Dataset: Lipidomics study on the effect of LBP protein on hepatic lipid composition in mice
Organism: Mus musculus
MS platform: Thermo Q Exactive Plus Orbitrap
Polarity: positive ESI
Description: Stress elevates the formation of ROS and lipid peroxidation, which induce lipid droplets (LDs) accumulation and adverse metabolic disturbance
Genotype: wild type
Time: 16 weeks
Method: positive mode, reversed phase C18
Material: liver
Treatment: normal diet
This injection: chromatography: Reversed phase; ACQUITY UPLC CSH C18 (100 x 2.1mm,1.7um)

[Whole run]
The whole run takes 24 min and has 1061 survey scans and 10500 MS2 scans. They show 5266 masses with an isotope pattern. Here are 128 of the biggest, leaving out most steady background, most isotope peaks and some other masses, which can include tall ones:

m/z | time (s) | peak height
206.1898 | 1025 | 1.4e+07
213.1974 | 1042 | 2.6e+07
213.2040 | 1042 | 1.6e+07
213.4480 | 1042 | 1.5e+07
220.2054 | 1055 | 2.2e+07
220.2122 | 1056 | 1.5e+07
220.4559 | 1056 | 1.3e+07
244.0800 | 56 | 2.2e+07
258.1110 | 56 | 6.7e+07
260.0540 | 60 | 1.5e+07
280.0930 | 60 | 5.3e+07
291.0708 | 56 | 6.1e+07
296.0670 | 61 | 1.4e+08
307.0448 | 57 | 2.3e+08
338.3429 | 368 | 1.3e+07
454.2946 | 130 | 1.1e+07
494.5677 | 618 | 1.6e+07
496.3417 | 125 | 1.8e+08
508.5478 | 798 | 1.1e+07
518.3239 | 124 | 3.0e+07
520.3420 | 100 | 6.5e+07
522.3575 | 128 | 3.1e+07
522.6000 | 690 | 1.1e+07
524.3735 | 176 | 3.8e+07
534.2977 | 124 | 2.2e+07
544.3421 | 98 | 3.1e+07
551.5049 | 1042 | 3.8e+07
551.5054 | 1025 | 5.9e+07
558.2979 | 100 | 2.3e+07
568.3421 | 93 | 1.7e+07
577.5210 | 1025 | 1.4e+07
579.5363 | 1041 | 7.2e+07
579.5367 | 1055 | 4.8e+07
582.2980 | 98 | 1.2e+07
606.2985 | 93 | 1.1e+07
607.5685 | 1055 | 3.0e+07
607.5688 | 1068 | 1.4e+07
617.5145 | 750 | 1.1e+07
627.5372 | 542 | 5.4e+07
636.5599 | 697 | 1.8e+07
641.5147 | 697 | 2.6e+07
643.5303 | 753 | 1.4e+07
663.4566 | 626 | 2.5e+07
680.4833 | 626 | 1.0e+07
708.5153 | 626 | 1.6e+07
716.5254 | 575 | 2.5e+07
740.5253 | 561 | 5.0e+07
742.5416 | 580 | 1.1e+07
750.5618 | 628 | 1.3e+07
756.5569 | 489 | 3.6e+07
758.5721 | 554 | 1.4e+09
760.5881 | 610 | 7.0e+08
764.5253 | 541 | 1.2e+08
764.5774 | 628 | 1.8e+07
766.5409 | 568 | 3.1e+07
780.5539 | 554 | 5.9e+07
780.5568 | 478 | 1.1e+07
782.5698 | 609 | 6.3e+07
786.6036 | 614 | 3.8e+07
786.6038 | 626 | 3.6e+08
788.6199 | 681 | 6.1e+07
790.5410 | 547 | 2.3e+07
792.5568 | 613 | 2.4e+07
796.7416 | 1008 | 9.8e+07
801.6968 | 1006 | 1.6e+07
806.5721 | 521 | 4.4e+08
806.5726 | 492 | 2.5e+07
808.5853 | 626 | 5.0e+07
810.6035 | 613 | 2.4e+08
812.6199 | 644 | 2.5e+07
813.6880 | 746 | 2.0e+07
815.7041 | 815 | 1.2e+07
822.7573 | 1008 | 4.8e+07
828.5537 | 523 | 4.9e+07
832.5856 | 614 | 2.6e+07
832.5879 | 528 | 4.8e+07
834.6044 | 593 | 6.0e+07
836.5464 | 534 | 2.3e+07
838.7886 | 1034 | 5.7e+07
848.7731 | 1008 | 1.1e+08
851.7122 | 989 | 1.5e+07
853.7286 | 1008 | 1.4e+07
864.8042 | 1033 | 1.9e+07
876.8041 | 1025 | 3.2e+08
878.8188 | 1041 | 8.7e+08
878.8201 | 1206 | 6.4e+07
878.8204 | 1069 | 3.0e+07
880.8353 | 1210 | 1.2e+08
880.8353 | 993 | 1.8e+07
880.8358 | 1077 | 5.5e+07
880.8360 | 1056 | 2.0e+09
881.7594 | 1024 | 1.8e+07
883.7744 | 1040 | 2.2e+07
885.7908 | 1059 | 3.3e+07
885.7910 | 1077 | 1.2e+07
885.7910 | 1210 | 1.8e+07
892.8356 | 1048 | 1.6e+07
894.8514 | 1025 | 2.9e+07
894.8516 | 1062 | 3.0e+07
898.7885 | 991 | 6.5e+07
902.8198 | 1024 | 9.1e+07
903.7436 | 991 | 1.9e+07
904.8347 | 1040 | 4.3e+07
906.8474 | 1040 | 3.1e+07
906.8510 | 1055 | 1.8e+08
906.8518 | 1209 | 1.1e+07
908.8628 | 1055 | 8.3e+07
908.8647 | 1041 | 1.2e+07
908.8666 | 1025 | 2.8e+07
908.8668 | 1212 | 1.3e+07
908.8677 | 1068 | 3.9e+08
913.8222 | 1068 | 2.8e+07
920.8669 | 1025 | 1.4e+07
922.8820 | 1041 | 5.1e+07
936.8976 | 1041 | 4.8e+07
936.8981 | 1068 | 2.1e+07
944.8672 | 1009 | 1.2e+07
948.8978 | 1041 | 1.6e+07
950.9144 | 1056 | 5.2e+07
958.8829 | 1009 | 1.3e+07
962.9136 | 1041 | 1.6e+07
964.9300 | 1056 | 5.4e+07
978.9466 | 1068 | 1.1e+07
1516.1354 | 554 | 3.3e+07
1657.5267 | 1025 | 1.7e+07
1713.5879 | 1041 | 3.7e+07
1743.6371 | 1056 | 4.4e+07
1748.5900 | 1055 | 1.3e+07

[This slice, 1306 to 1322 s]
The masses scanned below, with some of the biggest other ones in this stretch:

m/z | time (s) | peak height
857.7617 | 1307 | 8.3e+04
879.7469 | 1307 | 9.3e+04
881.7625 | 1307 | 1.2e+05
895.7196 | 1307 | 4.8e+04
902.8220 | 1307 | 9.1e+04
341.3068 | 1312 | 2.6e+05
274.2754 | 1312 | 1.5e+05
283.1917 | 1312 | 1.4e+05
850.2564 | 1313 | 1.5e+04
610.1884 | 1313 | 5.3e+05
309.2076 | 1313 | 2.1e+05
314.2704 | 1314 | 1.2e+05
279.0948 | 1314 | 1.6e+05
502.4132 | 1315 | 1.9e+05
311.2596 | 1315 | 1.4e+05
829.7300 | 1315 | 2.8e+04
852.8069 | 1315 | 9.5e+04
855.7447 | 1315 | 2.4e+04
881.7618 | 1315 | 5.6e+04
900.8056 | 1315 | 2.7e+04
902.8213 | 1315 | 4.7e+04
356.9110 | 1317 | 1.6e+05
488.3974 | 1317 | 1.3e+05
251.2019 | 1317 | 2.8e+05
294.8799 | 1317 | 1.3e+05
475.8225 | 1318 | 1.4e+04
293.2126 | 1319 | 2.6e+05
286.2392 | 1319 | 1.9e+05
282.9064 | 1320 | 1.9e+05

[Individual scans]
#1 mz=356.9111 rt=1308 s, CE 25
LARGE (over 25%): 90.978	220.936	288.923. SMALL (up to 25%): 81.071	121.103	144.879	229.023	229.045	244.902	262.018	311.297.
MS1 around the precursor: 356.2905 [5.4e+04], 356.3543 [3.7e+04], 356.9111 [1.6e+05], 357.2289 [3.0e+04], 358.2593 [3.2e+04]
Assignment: Low-mass fragments fit 121.103 C9H13+, 81.071 C6H9+.

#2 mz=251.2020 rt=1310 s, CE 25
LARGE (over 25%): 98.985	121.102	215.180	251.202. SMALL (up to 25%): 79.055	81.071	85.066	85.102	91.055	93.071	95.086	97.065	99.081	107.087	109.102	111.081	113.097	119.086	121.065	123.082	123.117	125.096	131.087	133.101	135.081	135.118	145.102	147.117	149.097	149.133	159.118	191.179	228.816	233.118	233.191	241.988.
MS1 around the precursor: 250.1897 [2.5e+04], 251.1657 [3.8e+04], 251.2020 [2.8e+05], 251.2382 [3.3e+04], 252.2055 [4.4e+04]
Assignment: Composition C16H27O2+; not identified further. (p = 1.00).
Assigned peaks: 251.202 C16H27O2+ (precursor); 215.180 C16H23+ (2 H2O lost); 149.133 C11H17+ (C5H10O2 lost); 149.097 C10H13O+ (C6H14O lost); 147.117 C11H15+ (C5H12O2 lost); 135.118 C10H15+ (C6H12O2 lost); 135.081 C9H11O+ (C7H16O lost); 131.087 C10H11+; 125.096 C8H13O+ (C8H14O lost); 123.117 C9H15+ (C7H12O2 lost); 123.082 C8H11O+ (C8H16O lost); 121.102 C9H13+ (C7H14O2 lost); 121.065 C8H9O+ (C8H18O lost); 119.086 C9H11+ (C7H16O2 lost); 113.097 C7H13O+ (C9H14O lost); 111.081 C7H11O+ (C9H16O lost); 109.102 C8H13+ (C8H14O2 lost); 107.087 C8H11+ (C8H16O2 lost); 99.081 C6H11O+ (C10H16O lost); 97.065 C6H9O+ (C10H18O lost); 95.086 C7H11+ (C9H16O2 lost); 93.071 C7H9+ (C9H18O2 lost); 91.055 C7H7+ (C9H20O2 lost); 85.102 C6H13+ (C10H14O2 lost); 85.066 C5H9O+ (C11H18O lost); 81.071 C6H9+ (C10H18O2 lost); 79.055 C6H7+ (C10H20O2 lost)

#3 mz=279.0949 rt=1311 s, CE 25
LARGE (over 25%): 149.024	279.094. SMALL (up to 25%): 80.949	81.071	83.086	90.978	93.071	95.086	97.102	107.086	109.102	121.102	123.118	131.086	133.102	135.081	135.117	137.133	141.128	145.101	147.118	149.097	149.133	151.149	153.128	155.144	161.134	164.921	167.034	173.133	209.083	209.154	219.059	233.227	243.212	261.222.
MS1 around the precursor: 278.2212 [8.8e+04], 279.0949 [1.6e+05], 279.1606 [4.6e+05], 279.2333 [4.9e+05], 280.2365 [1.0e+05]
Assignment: Low-mass fragments fit 95.086 C7H11+, 81.071 C6H9+. The spectrum may be mixed.

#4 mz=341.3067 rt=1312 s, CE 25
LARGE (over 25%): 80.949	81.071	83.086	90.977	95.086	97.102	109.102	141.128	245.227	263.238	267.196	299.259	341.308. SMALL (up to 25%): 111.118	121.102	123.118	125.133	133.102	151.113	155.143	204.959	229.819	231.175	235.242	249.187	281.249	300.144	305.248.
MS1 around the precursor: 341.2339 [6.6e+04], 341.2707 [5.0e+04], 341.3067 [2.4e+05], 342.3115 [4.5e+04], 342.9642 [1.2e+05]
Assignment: Ion formula probably C21H41O3+.

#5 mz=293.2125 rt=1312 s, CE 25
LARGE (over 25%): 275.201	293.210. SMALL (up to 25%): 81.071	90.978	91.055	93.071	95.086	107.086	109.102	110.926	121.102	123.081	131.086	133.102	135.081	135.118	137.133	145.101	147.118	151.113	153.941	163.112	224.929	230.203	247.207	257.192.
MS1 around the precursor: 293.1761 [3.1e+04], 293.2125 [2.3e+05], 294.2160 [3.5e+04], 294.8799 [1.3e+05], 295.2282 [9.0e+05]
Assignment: Losses from the precursor: CH2O2 to 247.207. Low-mass fragments fit 147.118 C11H15+, 137.133 C10H17+, 135.118 C10H15+, 133.102 C10H13+, 123.081 C8H11O+, 121.102 C9H13+, 109.102 C8H13+, 107.086 C8H11+, 95.086 C7H11+, 93.071 C7H9+, 91.055 C7H7+, 81.071 C6H9+.

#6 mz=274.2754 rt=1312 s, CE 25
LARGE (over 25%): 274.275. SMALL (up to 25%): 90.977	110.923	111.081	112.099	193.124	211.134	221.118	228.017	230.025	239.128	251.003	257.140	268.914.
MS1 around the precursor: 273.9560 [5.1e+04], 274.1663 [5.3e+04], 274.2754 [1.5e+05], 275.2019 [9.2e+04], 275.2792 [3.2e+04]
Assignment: Ion formula probably C16H36NO2+. A better scan would help confirm this. The spectrum may be mixed.

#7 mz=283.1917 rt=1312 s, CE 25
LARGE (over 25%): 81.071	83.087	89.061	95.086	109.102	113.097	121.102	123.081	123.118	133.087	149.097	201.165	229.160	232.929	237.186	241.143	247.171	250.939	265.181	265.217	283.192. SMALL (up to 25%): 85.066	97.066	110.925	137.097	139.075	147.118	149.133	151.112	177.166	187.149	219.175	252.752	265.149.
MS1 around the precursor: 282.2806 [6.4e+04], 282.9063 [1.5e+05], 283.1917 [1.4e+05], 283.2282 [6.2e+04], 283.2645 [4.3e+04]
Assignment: C16H27O4+; most likely C16H26O4 as [M+H]+. No structure assigned. (p = 0.87) The spectrum may be mixed.
Assigned peaks: 283.192 C16H27O4+ (precursor); 265.181 C16H25O3+ (H2O lost); 247.171 C16H23O2+ (2 H2O lost); 237.186 C15H25O2+ (CH2O2 lost); 229.160 C16H21O+ (3 H2O lost); 201.165 C15H21+; 187.149 C14H19+; 177.166 C13H21+ (C3H6O4 lost); 149.133 C11H17+ (C5H10O4 lost); 149.097 C10H13O+ (C6H14O3 lost); 147.118 C11H15+ (C5H12O4 lost); 137.097 C9H13O+ (C7H14O3 lost); 123.118 C9H15+ (C7H12O4 lost); 123.081 C8H11O+ (C8H16O3 lost); 121.102 C9H13+ (C7H14O4 lost); 113.097 C7H13O+ (C9H14O3 lost); 109.102 C8H13+ (C8H14O4 lost); 97.066 C6H9O+ (C10H18O3 lost); 95.086 C7H11+ (C9H16O4 lost); 85.066 C5H9O+ (C11H18O3 lost); 83.087 C6H11+; 81.071 C6H9+

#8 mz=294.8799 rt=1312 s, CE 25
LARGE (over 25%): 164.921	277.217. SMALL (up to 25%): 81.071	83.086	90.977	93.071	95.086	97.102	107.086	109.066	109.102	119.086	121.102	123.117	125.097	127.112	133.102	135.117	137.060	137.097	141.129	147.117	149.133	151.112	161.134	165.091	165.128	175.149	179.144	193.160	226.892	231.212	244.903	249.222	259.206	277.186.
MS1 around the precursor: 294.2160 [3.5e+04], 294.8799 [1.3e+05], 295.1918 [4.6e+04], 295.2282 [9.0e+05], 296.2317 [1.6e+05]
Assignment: Low-mass fragments fit 93.071 C7H9+, 83.086 C6H11+, 81.071 C6H9+. The spectrum may be mixed.

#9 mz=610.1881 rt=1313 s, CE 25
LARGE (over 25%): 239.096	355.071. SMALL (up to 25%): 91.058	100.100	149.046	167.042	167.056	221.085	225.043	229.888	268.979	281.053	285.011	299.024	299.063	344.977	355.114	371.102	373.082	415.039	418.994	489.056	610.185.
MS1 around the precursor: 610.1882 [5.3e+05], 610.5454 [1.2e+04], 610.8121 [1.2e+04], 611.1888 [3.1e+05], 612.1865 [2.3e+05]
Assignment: Likely siloxane background ion. (p = 0.95)

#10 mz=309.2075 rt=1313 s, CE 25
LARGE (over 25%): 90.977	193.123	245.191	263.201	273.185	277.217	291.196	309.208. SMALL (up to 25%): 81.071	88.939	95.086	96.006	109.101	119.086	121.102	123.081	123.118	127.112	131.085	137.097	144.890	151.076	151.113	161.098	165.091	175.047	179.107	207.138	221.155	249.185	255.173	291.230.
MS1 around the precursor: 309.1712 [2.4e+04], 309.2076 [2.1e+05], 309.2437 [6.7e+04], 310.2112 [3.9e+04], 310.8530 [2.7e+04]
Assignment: Composition C18H29O4+; not identified further. This ion alone may not settle the call.

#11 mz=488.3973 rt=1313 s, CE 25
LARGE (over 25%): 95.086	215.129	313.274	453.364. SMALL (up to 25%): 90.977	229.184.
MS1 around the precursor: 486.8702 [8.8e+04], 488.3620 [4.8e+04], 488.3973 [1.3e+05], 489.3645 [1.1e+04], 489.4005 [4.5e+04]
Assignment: Composition C27H54NO6+; not identified further. A better scan would help confirm this.

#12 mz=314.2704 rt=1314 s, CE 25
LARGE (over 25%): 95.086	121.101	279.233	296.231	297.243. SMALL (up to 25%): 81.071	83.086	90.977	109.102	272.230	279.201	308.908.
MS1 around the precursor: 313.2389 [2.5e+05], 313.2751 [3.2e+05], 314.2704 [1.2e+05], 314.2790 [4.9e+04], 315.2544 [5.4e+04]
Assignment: Low-mass fragments fit 109.102 C8H13+, 95.086 C7H11+, 83.086 C6H11+, 81.071 C6H9+. The spectrum may be mixed.

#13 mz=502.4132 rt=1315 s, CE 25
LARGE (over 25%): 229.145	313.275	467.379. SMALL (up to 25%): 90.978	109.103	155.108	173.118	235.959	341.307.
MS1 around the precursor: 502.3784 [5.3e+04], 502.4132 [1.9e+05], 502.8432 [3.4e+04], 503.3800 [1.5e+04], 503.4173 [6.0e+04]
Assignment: Composition C28H56NO6+; not identified further.

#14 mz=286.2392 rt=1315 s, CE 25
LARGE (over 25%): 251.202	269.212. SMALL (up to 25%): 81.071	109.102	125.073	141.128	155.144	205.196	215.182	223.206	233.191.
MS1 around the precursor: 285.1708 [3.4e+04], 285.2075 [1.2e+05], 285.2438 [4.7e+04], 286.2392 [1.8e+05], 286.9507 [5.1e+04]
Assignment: C16H32NO3+; most likely C16H28O3 as [M+NH4]+. No structure assigned.

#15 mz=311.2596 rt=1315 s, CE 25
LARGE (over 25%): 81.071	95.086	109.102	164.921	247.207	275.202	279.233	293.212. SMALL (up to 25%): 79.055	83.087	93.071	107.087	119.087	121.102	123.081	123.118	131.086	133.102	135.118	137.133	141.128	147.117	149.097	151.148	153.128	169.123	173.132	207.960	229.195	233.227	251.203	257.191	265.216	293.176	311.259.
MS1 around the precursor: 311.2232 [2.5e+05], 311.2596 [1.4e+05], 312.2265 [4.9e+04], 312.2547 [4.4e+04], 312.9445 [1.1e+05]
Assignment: Ion formula probably C19H35O3+. The call may need more than this one scan. (p = 0.82) The spectrum may be mixed.
Assigned peaks: 311.259 C19H35O3+ (precursor); 279.233 C18H31O2+ (CH4O lost); 251.203 C16H27O2+ (C3H8O lost); 247.207 C17H27O+; 169.123 C10H17O2+ (C9H18O lost); 153.128 C10H17O+ (C9H18O2 lost); 149.097 C10H13O+; 147.117 C11H15+; 141.128 C9H17O+ (C10H18O2 lost); 137.133 C10H17+ (C9H18O3 lost); 135.118 C10H15+ (C9H20O3 lost); 133.102 C10H13+; 131.086 C10H11+; 123.118 C9H15+ (C10H20O3 lost); 123.081 C8H11O+ (C11H24O2 lost); 121.102 C9H13+ (C10H22O3 lost); 119.087 C9H11+; 109.102 C8H13+; 107.087 C8H11+; 95.086 C7H11+; 93.071 C7H9+; 83.087 C6H11+; 81.071 C6H9+; 79.055 C6H7+

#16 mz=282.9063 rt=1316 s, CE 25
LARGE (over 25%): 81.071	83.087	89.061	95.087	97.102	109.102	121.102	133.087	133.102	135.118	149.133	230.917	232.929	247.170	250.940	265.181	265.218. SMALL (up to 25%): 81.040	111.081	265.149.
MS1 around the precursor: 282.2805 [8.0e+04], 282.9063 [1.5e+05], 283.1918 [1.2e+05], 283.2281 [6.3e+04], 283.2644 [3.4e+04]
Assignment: Low-mass fragments fit 81.071 C6H9+. The spectrum may be mixed.

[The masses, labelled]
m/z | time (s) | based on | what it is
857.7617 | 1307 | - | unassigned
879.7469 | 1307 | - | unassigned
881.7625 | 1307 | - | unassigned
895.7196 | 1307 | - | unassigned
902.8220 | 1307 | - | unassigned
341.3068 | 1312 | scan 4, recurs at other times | tentatively C21H41O3+ (perhaps background, or a peak's tail)
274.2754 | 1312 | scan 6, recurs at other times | tentatively C16H36NO2+ (the spectrum may be mixed) (perhaps background, or a peak's tail)
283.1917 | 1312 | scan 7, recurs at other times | probably C16H26O4 [M+H]+ (the spectrum may be mixed) (perhaps background, or a peak's tail)
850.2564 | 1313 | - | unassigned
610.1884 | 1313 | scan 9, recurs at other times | probably a siloxane background ion (perhaps background, or a peak's tail)
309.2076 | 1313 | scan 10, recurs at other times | probably C18H29O4+ (perhaps background, or a peak's tail)
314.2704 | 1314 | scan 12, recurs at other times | unassigned (perhaps background, or a peak's tail)
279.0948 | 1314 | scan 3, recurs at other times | unassigned (perhaps background, or a peak's tail)
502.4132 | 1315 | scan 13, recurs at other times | probably C28H56NO6+ (perhaps background, or a peak's tail)
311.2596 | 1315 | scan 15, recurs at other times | tentatively C19H35O3+ (the spectrum may be mixed) (perhaps background, or a peak's tail)
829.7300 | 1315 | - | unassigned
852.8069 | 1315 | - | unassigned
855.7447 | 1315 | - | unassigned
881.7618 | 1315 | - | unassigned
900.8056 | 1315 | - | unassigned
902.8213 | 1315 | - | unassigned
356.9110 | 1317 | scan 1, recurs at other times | unassigned (perhaps background, or a peak's tail)
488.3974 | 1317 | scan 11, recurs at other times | probably C27H54NO6+ (perhaps background, or a peak's tail)
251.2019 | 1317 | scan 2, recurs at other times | C16H27O2+ (perhaps background, or a peak's tail)
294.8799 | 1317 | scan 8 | unassigned
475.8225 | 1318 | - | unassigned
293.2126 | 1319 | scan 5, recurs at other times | unassigned (perhaps background, or a peak's tail)
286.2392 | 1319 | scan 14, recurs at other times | probably C16H28O3 [M+NH4]+ (perhaps background, or a peak's tail)
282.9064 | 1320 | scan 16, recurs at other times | unassigned (perhaps background, or a peak's tail)